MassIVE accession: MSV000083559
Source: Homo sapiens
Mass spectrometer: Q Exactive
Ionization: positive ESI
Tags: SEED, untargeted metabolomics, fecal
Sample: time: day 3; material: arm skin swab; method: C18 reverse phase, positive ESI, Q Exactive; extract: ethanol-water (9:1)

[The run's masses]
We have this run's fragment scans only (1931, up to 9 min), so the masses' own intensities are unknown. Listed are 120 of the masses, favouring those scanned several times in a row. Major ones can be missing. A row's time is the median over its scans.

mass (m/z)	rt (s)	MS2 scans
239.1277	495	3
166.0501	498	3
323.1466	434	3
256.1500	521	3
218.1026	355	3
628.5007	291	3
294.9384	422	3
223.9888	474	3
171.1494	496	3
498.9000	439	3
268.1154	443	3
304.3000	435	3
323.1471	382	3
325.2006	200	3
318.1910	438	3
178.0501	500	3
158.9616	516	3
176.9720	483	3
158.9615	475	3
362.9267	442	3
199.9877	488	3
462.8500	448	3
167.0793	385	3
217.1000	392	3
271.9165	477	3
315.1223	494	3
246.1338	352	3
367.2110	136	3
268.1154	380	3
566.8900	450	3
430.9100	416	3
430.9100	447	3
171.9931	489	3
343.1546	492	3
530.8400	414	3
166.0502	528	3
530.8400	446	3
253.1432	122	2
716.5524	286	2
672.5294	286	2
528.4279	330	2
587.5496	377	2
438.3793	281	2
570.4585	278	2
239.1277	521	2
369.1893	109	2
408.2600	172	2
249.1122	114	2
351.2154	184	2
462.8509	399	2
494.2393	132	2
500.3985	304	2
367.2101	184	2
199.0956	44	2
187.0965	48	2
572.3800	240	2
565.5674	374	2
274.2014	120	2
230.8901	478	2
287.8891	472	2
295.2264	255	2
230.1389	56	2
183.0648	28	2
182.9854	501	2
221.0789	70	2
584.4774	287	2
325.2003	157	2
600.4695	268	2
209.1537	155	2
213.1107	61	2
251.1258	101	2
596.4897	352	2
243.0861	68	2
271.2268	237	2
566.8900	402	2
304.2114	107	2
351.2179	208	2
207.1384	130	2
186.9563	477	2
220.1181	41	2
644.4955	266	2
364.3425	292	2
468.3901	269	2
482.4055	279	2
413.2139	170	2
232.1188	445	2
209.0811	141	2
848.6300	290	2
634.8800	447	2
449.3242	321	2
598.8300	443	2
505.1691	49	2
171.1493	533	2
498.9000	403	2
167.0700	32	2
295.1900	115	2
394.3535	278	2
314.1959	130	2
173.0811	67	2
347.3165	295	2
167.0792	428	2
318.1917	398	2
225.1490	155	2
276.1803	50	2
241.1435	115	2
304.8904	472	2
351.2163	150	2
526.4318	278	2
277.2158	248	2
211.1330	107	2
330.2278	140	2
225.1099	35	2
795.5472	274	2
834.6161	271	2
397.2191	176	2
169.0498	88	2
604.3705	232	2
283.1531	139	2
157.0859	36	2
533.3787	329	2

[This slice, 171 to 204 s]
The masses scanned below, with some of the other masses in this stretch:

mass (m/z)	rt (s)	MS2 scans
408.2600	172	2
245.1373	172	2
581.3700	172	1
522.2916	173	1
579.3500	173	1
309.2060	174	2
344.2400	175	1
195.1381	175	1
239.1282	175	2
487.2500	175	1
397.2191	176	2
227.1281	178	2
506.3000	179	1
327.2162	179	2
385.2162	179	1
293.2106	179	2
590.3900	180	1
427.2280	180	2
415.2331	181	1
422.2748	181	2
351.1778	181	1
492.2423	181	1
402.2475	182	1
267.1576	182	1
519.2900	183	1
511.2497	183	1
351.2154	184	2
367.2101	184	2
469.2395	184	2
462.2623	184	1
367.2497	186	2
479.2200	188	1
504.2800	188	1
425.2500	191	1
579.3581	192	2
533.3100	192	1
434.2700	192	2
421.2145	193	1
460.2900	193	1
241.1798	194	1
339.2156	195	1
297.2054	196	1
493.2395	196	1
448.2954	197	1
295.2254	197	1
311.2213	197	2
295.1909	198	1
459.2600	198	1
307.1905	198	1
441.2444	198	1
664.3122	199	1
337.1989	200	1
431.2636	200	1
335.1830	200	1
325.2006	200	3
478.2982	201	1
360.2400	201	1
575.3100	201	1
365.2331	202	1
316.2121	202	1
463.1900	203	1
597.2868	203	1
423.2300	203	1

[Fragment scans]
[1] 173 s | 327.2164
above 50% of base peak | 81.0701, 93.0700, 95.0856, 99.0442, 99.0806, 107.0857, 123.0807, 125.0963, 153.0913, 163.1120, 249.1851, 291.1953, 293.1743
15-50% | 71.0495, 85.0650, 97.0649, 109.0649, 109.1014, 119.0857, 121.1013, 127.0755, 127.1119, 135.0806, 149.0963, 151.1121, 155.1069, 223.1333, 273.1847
Ion formula C18H31O5+; adduct and structure open.
Fragment ions:
71.0495 = C4H7O+
81.0701 = C6H9+
85.0650 = C5H9O+
93.0700 = C7H9+
95.0856 = C7H11+
97.0649 = C6H9O+
99.0442 = C5H7O2+
99.0806 = C6H11O+
107.0857 = C8H11+
109.0649 = C7H9O+
109.1014 = C8H13+
119.0857 = C9H11+
127.0755 = C7H11O2+
127.1119 = C8H15O+
149.0963 = C10H13O+
151.1121 = C10H15O+
153.0913 = C9H13O2+
155.1069 = C9H15O2+
163.1120 = C11H15O+
223.1333 = C13H19O3+
249.1851 = C16H25O2+
273.1847 = C18H25O2+
291.1953 = C18H27O3+
293.1743 = C17H25O4+

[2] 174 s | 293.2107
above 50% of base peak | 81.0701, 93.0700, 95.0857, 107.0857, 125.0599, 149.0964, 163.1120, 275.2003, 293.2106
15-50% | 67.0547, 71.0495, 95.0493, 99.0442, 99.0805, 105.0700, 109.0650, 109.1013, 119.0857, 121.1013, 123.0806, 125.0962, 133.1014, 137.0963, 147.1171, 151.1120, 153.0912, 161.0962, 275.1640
Ion formula C18H29O3+; adduct and structure open. Likely class: Fatty Acyls.
Fragment ions:
67.0547 = C5H7+
71.0495 = C4H7O+
81.0701 = C6H9+
93.0700 = C7H9+
95.0493 = C6H7O+
95.0857 = C7H11+
99.0442 = C5H7O2+
99.0805 = C6H11O+
105.0700 = C8H9+
107.0857 = C8H11+
109.0650 = C7H9O+
109.1013 = C8H13+
119.0857 = C9H11+
125.0599 = C7H9O2+
133.1014 = C10H13+
137.0963 = C9H13O+
147.1171 = C11H15+
149.0964 = C10H13O+
151.1120 = C10H15O+
153.0912 = C9H13O2+
161.0962 = C11H13O+
163.1120 = C11H15O+
275.2003 = C18H27O2+
293.2106 = C18H29O3+ (precursor)

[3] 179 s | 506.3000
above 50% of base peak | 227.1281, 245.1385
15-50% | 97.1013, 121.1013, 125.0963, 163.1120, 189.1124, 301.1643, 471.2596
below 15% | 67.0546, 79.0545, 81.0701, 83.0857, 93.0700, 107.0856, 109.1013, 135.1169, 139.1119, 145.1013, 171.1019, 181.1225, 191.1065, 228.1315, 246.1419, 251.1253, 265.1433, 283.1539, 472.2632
Tentative composition C24H44NO10+.
Fragment ions:
67.0546 = C5H7+
79.0545 = C6H7+
81.0701 = C6H9+
83.0857 = C6H11+
93.0700 = C7H9+
97.1013 = C7H13+
107.0856 = C8H11+
109.1013 = C8H13+
135.1169 = C10H15+
139.1119 = C9H15O+
145.1013 = C11H13+
163.1120 = C11H15O+
171.1019 = C9H15O3+
181.1225 = C11H17O2+
189.1124 = C9H17O4+
191.1065 = C12H15O2+
227.1281 = C12H19O4+
245.1385 = C12H21O5+
265.1433 = C15H21O4+
283.1539 = C15H23O5+
301.1643 = C15H25O6+
471.2596 = C24H39O9+

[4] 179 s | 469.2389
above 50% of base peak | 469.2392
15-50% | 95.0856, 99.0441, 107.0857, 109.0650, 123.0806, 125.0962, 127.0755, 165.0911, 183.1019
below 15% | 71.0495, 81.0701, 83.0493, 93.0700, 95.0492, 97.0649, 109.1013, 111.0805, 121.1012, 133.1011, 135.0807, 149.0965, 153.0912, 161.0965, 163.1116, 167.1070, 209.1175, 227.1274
Tentative composition C22H38NaO9+.
Fragment ions:
71.0495 = C4H7O+
81.0701 = C6H9+
83.0493 = C5H7O+
93.0700 = C7H9+
95.0492 = C6H7O+
95.0856 = C7H11+
97.0649 = C6H9O+
99.0441 = C5H7O2+
107.0857 = C8H11+
109.0650 = C7H9O+
109.1013 = C8H13+
111.0805 = C7H11O+
127.0755 = C7H11O2+
133.1011 = C10H13+
149.0965 = C10H13O+
153.0912 = C9H13O2+
161.0965 = C11H13O+
163.1116 = C11H15O+
165.0911 = C10H13O2+
167.1070 = C10H15O2+
183.1019 = C10H15O3+
209.1175 = C12H17O3+
469.2392 = C22H38NaO9+ (precursor)

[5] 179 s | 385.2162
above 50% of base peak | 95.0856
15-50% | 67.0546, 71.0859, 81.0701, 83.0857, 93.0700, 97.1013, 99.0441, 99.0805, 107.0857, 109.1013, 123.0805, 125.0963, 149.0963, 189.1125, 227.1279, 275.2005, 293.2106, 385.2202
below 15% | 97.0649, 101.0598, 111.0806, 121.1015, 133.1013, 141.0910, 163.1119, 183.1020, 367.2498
Formula candidates: C19H33N2O4S+, score 0.19. Fragments with one fitting formula: 133.1013 C10H13+, 109.1013 C8H13+, 107.0857 C8H11+, 97.1013 C7H13+, 95.0856 C7H11+, 93.0700 C7H9+, 83.0857 C6H11+, 81.0701 C6H9+, 71.0859 C5H11+, 67.0546 C5H7+.

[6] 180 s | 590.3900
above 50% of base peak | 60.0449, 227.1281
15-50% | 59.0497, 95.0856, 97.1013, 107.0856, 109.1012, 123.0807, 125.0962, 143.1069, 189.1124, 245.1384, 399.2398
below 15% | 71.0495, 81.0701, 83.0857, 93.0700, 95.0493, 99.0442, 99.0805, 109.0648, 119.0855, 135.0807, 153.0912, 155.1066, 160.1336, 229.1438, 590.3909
Tentative composition C30H56NO10+. This ion alone may not settle the call.
Fragment ions:
59.0497 = C3H7O+
71.0495 = C4H7O+
81.0701 = C6H9+
83.0857 = C6H11+
93.0700 = C7H9+
95.0493 = C6H7O+
95.0856 = C7H11+
97.1013 = C7H13+
99.0442 = C5H7O2+
99.0805 = C6H11O+
107.0856 = C8H11+
109.0648 = C7H9O+
109.1012 = C8H13+
119.0855 = C9H11+
143.1069 = C8H15O2+
153.0912 = C9H13O2+
155.1066 = C9H15O2+
160.1336 = C8H18NO2+
189.1124 = C9H17O4+
227.1281 = C12H19O4+
229.1438 = C12H21O4+
245.1384 = C12H21O5+
399.2398 = C21H35O7+
590.3909 = C30H56NO10+ (precursor)

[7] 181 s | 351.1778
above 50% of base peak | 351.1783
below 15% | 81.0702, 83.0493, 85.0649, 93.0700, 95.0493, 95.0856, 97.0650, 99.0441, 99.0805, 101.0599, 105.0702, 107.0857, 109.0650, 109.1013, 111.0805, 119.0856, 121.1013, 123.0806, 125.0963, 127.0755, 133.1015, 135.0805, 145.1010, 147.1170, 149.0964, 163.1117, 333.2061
C17H28NaO6+; most likely C17H28O6 as [M+Na]+. No structure assigned. This ion alone may not settle the call.
Fragment ions:
81.0702 = C6H9+
83.0493 = C5H7O+
85.0649 = C5H9O+
93.0700 = C7H9+
95.0493 = C6H7O+
95.0856 = C7H11+
97.0650 = C6H9O+
99.0441 = C5H7O2+
99.0805 = C6H11O+
101.0599 = C5H9O2+
105.0702 = C8H9+
107.0857 = C8H11+
109.0650 = C7H9O+
109.1013 = C8H13+
111.0805 = C7H11O+
119.0856 = C9H11+
127.0755 = C7H11O2+
133.1015 = C10H13+
145.1010 = C11H13+
147.1170 = C11H15+
149.0964 = C10H13O+
163.1117 = C11H15O+
351.1783 = C17H28NaO6+ (precursor)

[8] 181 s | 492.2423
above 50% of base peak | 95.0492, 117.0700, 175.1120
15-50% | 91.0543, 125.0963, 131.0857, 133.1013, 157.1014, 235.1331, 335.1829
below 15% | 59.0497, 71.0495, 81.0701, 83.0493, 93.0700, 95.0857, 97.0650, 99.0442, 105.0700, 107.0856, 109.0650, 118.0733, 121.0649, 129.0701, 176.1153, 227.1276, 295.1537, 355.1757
C22H38NO11+; most likely C22H34O11 as [M+NH4]+. No structure assigned. This scan alone may not settle the call.
Fragment ions:
59.0497 = C3H7O+
71.0495 = C4H7O+
81.0701 = C6H9+
83.0493 = C5H7O+
91.0543 = C7H7+
93.0700 = C7H9+
95.0492 = C6H7O+
95.0857 = C7H11+
97.0650 = C6H9O+
99.0442 = C5H7O2+
105.0700 = C8H9+
107.0856 = C8H11+
109.0650 = C7H9O+
117.0700 = C9H9+
121.0649 = C8H9O+
129.0701 = C10H9+
131.0857 = C10H11+
133.1013 = C10H13+
157.1014 = C12H13+
175.1120 = C12H15O+
227.1276 = C12H19O4+
235.1331 = C14H19O3+
295.1537 = C16H23O5+
355.1757 = C18H27O7+

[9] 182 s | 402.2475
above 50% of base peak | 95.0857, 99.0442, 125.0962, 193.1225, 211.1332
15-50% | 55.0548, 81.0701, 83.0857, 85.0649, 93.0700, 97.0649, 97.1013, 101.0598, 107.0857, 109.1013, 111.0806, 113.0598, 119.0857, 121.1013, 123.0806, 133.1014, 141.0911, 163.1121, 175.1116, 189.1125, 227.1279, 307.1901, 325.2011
C20H36NO7+; most likely C20H32O7 as [M+NH4]+. No structure assigned.
Fragment ions:
55.0548 = C4H7+
81.0701 = C6H9+
83.0857 = C6H11+
85.0649 = C5H9O+
93.0700 = C7H9+
95.0857 = C7H11+
97.0649 = C6H9O+
97.1013 = C7H13+
99.0442 = C5H7O2+
101.0598 = C5H9O2+
107.0857 = C8H11+
109.1013 = C8H13+
111.0806 = C7H11O+
113.0598 = C6H9O2+
119.0857 = C9H11+
133.1014 = C10H13+
141.0911 = C8H13O2+
163.1121 = C11H15O+
175.1116 = C12H15O+
189.1125 = C9H17O4+
193.1225 = C12H17O2+
211.1332 = C12H19O3+
227.1279 = C12H19O4+
307.1901 = C18H27O4+
325.2011 = C18H29O5+

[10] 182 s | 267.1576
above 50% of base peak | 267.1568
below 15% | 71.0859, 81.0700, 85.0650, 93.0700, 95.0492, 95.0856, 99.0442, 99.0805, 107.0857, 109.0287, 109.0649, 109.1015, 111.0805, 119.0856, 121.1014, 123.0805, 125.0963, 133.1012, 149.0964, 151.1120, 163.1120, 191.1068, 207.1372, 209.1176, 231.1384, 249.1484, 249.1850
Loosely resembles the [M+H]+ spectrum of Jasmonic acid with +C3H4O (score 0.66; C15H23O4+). Formula candidates: C15H23O4+, score 0.69. Under C15H23O4+: fragments: 249.1484 C15H21O3+, 231.1384 C15H19O2+, 209.1176 C12H17O3+, 207.1372 C13H19O2+, 191.1068 C12H15O2+, 163.1120 C11H15O+, 151.1120 C10H15O+, 149.0964 C10H13O+, 133.1012 C10H13+, 119.0856 C9H11+, 111.0805 C7H11O+, 109.1015 C8H13+, 109.0649 C7H9O+, 109.0287 C6H5O2+, 107.0857 C8H11+, 99.0805 C6H11O+, 99.0442 C5H7O2+, 95.0856 C7H11+, 95.0492 C6H7O+, 93.0700 C7H9+, 85.0650 C5H9O+, 81.0700 C6H9+, 71.0859 C5H11+. Precursor loses H2O to 249.1484, C2H4O2 to 207.1372.

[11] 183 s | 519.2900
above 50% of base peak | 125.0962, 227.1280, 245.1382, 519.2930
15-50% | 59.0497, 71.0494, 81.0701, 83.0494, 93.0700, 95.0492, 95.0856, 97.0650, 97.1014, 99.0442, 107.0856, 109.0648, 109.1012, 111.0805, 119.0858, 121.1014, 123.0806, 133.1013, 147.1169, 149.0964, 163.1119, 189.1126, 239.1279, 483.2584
Fragments with one fitting formula: 147.1169 C11H15+, 133.1013 C10H13+, 119.0858 C9H11+, 109.1012 C8H13+, 107.0856 C8H11+, 97.1014 C7H13+, 95.0856 C7H11+, 93.0700 C7H9+, 81.0701 C6H9+, 59.0497 C3H7O+.

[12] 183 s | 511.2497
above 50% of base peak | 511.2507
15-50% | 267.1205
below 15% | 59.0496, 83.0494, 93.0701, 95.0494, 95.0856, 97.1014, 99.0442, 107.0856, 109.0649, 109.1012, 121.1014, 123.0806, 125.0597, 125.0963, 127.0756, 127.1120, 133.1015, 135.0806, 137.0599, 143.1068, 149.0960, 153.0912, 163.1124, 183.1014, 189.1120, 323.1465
Tentative composition C24H40NaO10+.
Fragment ions:
59.0496 = C3H7O+
83.0494 = C5H7O+
93.0701 = C7H9+
95.0494 = C6H7O+
95.0856 = C7H11+
97.1014 = C7H13+
99.0442 = C5H7O2+
107.0856 = C8H11+
109.0649 = C7H9O+
109.1012 = C8H13+
125.0597 = C7H9O2+
127.0756 = C7H11O2+
127.1120 = C8H15O+
133.1015 = C10H13+
137.0599 = C8H9O2+
143.1068 = C8H15O2+
149.0960 = C10H13O+
153.0912 = C9H13O2+
163.1124 = C11H15O+
183.1014 = C10H15O3+
189.1120 = C9H17O4+
267.1205 = C12H20NaO5+
323.1465 = C15H24NaO6+
511.2507 = C24H40NaO10+ (precursor)

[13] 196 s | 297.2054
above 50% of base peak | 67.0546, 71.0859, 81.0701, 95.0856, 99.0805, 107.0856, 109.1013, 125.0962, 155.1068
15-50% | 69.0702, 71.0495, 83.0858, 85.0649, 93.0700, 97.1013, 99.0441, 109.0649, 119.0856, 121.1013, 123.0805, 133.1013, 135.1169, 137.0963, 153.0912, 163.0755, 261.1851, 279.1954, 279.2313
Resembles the [M+H]+ spectrum of FA 18:3;O (m/z 295.2268); the precursor differs by +O -CH2. That gives C17H28O4 ([M+H]+). Treat the relationship as a lead only.
Fragment ions:
67.0546 = C5H7+
69.0702 = C5H9+
71.0495 = C4H7O+
71.0859 = C5H11+
81.0701 = C6H9+
83.0858 = C6H11+
85.0649 = C5H9O+
93.0700 = C7H9+
95.0856 = C7H11+
97.1013 = C7H13+
99.0441 = C5H7O2+
99.0805 = C6H11O+
107.0856 = C8H11+
109.0649 = C7H9O+
109.1013 = C8H13+
119.0856 = C9H11+
133.1013 = C10H13+
135.1169 = C10H15+
137.0963 = C9H13O+
153.0912 = C9H13O2+
155.1068 = C9H15O2+
279.1954 = C17H27O3+

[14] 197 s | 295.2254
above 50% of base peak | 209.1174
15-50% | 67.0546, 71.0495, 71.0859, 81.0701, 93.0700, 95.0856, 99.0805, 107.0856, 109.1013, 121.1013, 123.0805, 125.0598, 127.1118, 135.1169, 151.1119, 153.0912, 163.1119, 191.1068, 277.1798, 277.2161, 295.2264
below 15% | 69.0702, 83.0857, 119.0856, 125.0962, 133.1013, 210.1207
C18H31O3+; most likely C18H30O3 as [M+H]+. No structure assigned.
Fragment ions:
67.0546 = C5H7+
69.0702 = C5H9+
71.0495 = C4H7O+
71.0859 = C5H11+
81.0701 = C6H9+
83.0857 = C6H11+
93.0700 = C7H9+
95.0856 = C7H11+
99.0805 = C6H11O+
107.0856 = C8H11+
109.1013 = C8H13+
119.0856 = C9H11+
125.0598 = C7H9O2+
127.1118 = C8H15O+
133.1013 = C10H13+
135.1169 = C10H15+
151.1119 = C10H15O+
153.0912 = C9H13O2+
163.1119 = C11H15O+
209.1174 = C12H17O3+
277.2161 = C18H29O2+
295.2264 = C18H31O3+ (precursor)

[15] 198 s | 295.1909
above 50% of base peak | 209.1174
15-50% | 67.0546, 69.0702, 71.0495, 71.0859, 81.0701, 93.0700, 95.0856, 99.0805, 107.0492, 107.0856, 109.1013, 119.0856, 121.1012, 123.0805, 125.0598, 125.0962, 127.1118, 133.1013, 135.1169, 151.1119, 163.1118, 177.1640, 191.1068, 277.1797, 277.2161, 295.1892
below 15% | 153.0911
Ion formula C17H27O4+; adduct and structure open.
Fragment ions:
67.0546 = C5H7+
69.0702 = C5H9+
71.0495 = C4H7O+
71.0859 = C5H11+
81.0701 = C6H9+
93.0700 = C7H9+
95.0856 = C7H11+
99.0805 = C6H11O+
107.0492 = C7H7O+
107.0856 = C8H11+
109.1013 = C8H13+
119.0856 = C9H11+
125.0598 = C7H9O2+
127.1118 = C8H15O+
133.1013 = C10H13+
135.1169 = C10H15+
151.1119 = C10H15O+
153.0911 = C9H13O2+
163.1118 = C11H15O+
177.1640 = C13H21+
191.1068 = C12H15O2+
209.1174 = C12H17O3+
277.1797 = C17H25O3+
295.1892 = C17H27O4+ (precursor)

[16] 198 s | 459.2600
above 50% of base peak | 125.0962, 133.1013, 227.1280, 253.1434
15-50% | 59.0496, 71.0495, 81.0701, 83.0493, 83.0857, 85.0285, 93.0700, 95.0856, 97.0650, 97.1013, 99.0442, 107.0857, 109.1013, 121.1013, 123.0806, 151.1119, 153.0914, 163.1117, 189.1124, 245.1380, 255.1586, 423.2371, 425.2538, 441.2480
Ion formula C23H39O9+; adduct and structure open.
Fragment ions:
59.0496 = C3H7O+
71.0495 = C4H7O+
81.0701 = C6H9+
83.0493 = C5H7O+
83.0857 = C6H11+
85.0285 = C4H5O2+
93.0700 = C7H9+
95.0856 = C7H11+
97.0650 = C6H9O+
97.1013 = C7H13+
99.0442 = C5H7O2+
107.0857 = C8H11+
109.1013 = C8H13+
133.1013 = C10H13+
151.1119 = C10H15O+
153.0914 = C9H13O2+
163.1117 = C11H15O+
189.1124 = C9H17O4+
227.1280 = C12H19O4+
245.1380 = C12H21O5+
253.1434 = C14H21O4+
255.1586 = C14H23O4+
423.2371 = C23H35O7+
441.2480 = C23H37O8+

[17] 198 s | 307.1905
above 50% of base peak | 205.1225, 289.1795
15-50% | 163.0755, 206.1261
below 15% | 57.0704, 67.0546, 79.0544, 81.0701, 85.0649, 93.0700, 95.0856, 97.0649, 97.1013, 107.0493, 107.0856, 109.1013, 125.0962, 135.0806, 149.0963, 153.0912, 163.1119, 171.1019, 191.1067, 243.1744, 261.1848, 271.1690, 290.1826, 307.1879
Ion formula C18H27O4+; adduct and structure open.
Fragment ions:
57.0704 = C4H9+
67.0546 = C5H7+
79.0544 = C6H7+
81.0701 = C6H9+
85.0649 = C5H9O+
93.0700 = C7H9+
95.0856 = C7H11+
97.0649 = C6H9O+
97.1013 = C7H13+
107.0493 = C7H7O+
107.0856 = C8H11+
109.1013 = C8H13+
149.0963 = C10H13O+
153.0912 = C9H13O2+
163.0755 = C10H11O2+
163.1119 = C11H15O+
171.1019 = C9H15O3+
191.1067 = C12H15O2+
205.1225 = C13H17O2+
243.1744 = C17H23O+
261.1848 = C17H25O2+
271.1690 = C18H23O2+
289.1795 = C18H25O3+
307.1879 = C18H27O4+ (precursor)

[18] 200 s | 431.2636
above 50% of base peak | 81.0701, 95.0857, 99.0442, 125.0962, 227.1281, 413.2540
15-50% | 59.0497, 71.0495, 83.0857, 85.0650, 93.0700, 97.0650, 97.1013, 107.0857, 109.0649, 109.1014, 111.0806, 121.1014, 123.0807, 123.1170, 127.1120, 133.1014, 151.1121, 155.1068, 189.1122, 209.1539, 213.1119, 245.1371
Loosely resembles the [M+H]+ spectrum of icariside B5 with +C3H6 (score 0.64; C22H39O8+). Formula candidates: C22H39O8+, score 0.87. Top candidate: [M+H]+ of C22H38O8. Under C22H39O8+: fragments: 413.2540 C22H37O7+, 245.1371 C12H21O5+, 227.1281 C12H19O4+, 213.1119 C11H17O4+, 209.1539 C13H21O2+, 189.1122 C9H17O4+, 155.1068 C9H15O2+, 151.1121 C10H15O+, 133.1014 C10H13+, 127.1120 C8H15O+, 123.1170 C9H15+, 111.0806 C7H11O+, 109.1014 C8H13+, 109.0649 C7H9O+, 107.0857 C8H11+, 99.0442 C5H7O2+, 97.1013 C7H13+, 97.0650 C6H9O+, 95.0857 C7H11+, 93.0700 C7H9+, 85.0650 C5H9O+, 83.0857 C6H11+, 81.0701 C6H9+, 71.0495 C4H7O+, 59.0497 C3H7O+. Precursor loses H2O to 413.2540.

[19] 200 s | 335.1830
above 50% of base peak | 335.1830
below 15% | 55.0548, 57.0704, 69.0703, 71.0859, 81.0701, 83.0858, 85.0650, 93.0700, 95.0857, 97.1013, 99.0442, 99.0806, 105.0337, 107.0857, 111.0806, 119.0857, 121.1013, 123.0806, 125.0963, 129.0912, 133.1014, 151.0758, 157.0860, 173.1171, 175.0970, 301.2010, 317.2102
C17H28NaO5+; most likely C17H28O5 as [M+Na]+. No structure assigned.
Fragment ions:
55.0548 = C4H7+
57.0704 = C4H9+
69.0703 = C5H9+
71.0859 = C5H11+
81.0701 = C6H9+
83.0858 = C6H11+
85.0650 = C5H9O+
93.0700 = C7H9+
95.0857 = C7H11+
97.1013 = C7H13+
99.0442 = C5H7O2+
99.0806 = C6H11O+
105.0337 = C7H5O+
107.0857 = C8H11+
111.0806 = C7H11O+
119.0857 = C9H11+
129.0912 = C7H13O2+
133.1014 = C10H13+
151.0758 = C9H11O2+
157.0860 = C8H13O3+
173.1171 = C9H17O3+
175.0970 = C8H15O4+
335.1830 = C17H28NaO5+ (precursor)

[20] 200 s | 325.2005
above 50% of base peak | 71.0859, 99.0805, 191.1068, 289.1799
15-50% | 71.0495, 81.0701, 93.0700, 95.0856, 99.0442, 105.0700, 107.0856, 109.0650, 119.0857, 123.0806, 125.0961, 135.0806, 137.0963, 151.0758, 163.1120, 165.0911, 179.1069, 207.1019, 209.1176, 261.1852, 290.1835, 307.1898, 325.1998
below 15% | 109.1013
Ion formula C18H29O5+; adduct and structure open.
Fragment ions:
71.0495 = C4H7O+
71.0859 = C5H11+
81.0701 = C6H9+
93.0700 = C7H9+
95.0856 = C7H11+
99.0442 = C5H7O2+
99.0805 = C6H11O+
105.0700 = C8H9+
107.0856 = C8H11+
109.0650 = C7H9O+
109.1013 = C8H13+
119.0857 = C9H11+
137.0963 = C9H13O+
151.0758 = C9H11O2+
163.1120 = C11H15O+
165.0911 = C10H13O2+
179.1069 = C11H15O2+
191.1068 = C12H15O2+
207.1019 = C12H15O3+
209.1176 = C12H17O3+
261.1852 = C17H25O2+
289.1799 = C18H25O3+
307.1898 = C18H27O4+
325.1998 = C18H29O5+ (precursor)

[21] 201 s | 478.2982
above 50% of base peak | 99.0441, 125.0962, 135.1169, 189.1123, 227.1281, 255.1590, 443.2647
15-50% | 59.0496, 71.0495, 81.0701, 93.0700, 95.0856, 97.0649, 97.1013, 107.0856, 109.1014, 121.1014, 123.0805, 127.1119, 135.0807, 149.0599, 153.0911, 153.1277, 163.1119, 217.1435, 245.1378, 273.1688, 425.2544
Tentative composition C23H44NO9+.
Fragment ions:
59.0496 = C3H7O+
71.0495 = C4H7O+
81.0701 = C6H9+
93.0700 = C7H9+
95.0856 = C7H11+
97.0649 = C6H9O+
97.1013 = C7H13+
99.0441 = C5H7O2+
107.0856 = C8H11+
109.1014 = C8H13+
127.1119 = C8H15O+
135.1169 = C10H15+
149.0599 = C9H9O2+
153.0911 = C9H13O2+
153.1277 = C10H17O+
163.1119 = C11H15O+
189.1123 = C9H17O4+
217.1435 = C11H21O4+
227.1281 = C12H19O4+
245.1378 = C12H21O5+
255.1590 = C14H23O4+
273.1688 = C14H25O5+
425.2544 = C23H37O7+
443.2647 = C23H39O8+

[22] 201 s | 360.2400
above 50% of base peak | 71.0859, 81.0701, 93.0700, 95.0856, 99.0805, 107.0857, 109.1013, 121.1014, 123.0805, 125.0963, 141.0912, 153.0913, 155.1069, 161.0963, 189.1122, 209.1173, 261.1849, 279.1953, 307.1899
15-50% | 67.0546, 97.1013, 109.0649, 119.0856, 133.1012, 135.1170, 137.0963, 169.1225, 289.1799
Tentatively the lipid FA 18:3;O4 (C18H30O6, [M+NH4]+).
Fragment ions:
67.0546 = C5H7+
71.0859 = C5H11+
81.0701 = C6H9+
93.0700 = C7H9+
95.0856 = C7H11+
97.1013 = C7H13+
99.0805 = C6H11O+
107.0857 = C8H11+
109.0649 = C7H9O+
109.1013 = C8H13+
119.0856 = C9H11+
133.1012 = C10H13+
135.1170 = C10H15+
137.0963 = C9H13O+
141.0912 = C8H13O2+
153.0913 = C9H13O2+
155.1069 = C9H15O2+
161.0963 = C11H13O+
169.1225 = C10H17O2+
189.1122 = C9H17O4+
261.1849 = C17H25O2+
279.1953 = C17H27O3+
289.1799 = C18H25O3+
307.1899 = C18H27O4+

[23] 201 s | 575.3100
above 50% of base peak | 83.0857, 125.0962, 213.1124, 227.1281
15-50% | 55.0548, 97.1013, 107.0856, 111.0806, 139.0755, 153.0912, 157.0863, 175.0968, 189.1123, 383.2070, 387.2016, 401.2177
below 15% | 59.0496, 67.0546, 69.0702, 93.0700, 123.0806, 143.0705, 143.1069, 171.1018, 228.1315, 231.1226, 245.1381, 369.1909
Tentative composition C28H47O12+.
Fragment ions:
55.0548 = C4H7+
59.0496 = C3H7O+
67.0546 = C5H7+
69.0702 = C5H9+
83.0857 = C6H11+
93.0700 = C7H9+
97.1013 = C7H13+
107.0856 = C8H11+
111.0806 = C7H11O+
139.0755 = C8H11O2+
143.0705 = C7H11O3+
143.1069 = C8H15O2+
153.0912 = C9H13O2+
157.0863 = C8H13O3+
171.1018 = C9H15O3+
175.0968 = C8H15O4+
189.1123 = C9H17O4+
213.1124 = C11H17O4+
227.1281 = C12H19O4+
231.1226 = C11H19O5+
245.1381 = C12H21O5+
369.1909 = C19H29O7+
383.2070 = C20H31O7+
387.2016 = C19H31O8+
401.2177 = C20H33O8+

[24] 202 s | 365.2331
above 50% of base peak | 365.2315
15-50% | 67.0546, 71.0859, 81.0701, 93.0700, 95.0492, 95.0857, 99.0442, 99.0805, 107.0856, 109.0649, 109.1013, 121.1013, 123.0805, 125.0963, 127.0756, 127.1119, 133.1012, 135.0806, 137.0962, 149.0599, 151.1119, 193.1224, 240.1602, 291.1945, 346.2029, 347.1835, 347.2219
Ion formula C21H33O5+; adduct and structure open.
Fragment ions:
67.0546 = C5H7+
71.0859 = C5H11+
81.0701 = C6H9+
93.0700 = C7H9+
95.0492 = C6H7O+
95.0857 = C7H11+
99.0442 = C5H7O2+
99.0805 = C6H11O+
107.0856 = C8H11+
109.0649 = C7H9O+
109.1013 = C8H13+
127.0756 = C7H11O2+
127.1119 = C8H15O+
133.1012 = C10H13+
137.0962 = C9H13O+
149.0599 = C9H9O2+
151.1119 = C10H15O+
193.1224 = C12H17O2+
291.1945 = C18H27O3+
347.2219 = C21H31O4+
365.2315 = C21H33O5+ (precursor)

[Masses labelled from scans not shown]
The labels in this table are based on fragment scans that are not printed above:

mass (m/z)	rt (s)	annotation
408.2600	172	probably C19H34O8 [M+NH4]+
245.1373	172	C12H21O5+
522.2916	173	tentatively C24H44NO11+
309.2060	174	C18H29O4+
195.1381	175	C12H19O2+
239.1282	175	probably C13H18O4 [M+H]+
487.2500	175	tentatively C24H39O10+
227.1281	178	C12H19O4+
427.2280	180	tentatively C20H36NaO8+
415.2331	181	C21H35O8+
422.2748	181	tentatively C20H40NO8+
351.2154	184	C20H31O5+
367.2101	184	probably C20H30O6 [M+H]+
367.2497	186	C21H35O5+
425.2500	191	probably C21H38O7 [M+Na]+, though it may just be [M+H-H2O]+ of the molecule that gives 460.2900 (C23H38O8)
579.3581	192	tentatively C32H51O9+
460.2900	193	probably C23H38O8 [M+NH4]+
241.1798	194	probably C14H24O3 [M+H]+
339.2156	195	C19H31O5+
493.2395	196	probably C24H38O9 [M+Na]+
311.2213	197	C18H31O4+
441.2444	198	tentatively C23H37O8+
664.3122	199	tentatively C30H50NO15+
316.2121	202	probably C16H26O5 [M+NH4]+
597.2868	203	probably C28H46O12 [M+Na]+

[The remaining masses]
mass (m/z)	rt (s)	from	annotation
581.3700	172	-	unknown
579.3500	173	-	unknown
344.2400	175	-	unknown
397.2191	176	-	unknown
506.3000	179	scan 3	tentatively C24H44NO10+
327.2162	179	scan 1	C18H31O5+
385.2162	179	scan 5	unknown
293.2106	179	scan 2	C18H29O3+
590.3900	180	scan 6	tentatively C30H56NO10+
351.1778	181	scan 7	probably C17H28O6 [M+Na]+
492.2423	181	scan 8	probably C22H34O11 [M+NH4]+
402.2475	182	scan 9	probably C20H32O7 [M+NH4]+
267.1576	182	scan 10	unknown
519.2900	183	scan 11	unknown
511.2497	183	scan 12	tentatively C24H40NaO10+
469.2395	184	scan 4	tentatively C22H38NaO9+
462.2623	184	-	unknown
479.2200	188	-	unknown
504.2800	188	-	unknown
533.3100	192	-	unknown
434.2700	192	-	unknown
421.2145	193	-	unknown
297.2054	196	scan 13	probably C17H28O4 [M+H]+
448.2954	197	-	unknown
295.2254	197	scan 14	probably C18H30O3 [M+H]+
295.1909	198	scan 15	C17H27O4+
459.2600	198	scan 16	C23H39O9+
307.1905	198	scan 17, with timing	probably [M+H-2H2O]+ of the molecule that gives 360.2400 (tentatively FA 18:3;O4)
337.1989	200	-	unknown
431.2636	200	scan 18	unknown
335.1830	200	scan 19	probably C17H28O5 [M+Na]+
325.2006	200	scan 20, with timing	probably [M+H-H2O]+ of the molecule that gives 360.2400 (tentatively FA 18:3;O4)
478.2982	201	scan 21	tentatively C23H44NO9+
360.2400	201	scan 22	tentatively FA 18:3;O4, C18H30O6 [M+NH4]+
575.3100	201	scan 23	tentatively C28H47O12+
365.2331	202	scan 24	C21H33O5+
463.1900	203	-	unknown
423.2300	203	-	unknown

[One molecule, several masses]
- At 201 s, 3 masses probably come from one molecule, tentatively FA 18:3;O4 (C18H30O6): 360.2400 [M+NH4]+, 325.2006 [M+H-H2O]+ and 307.1905 [M+H-2H2O]+.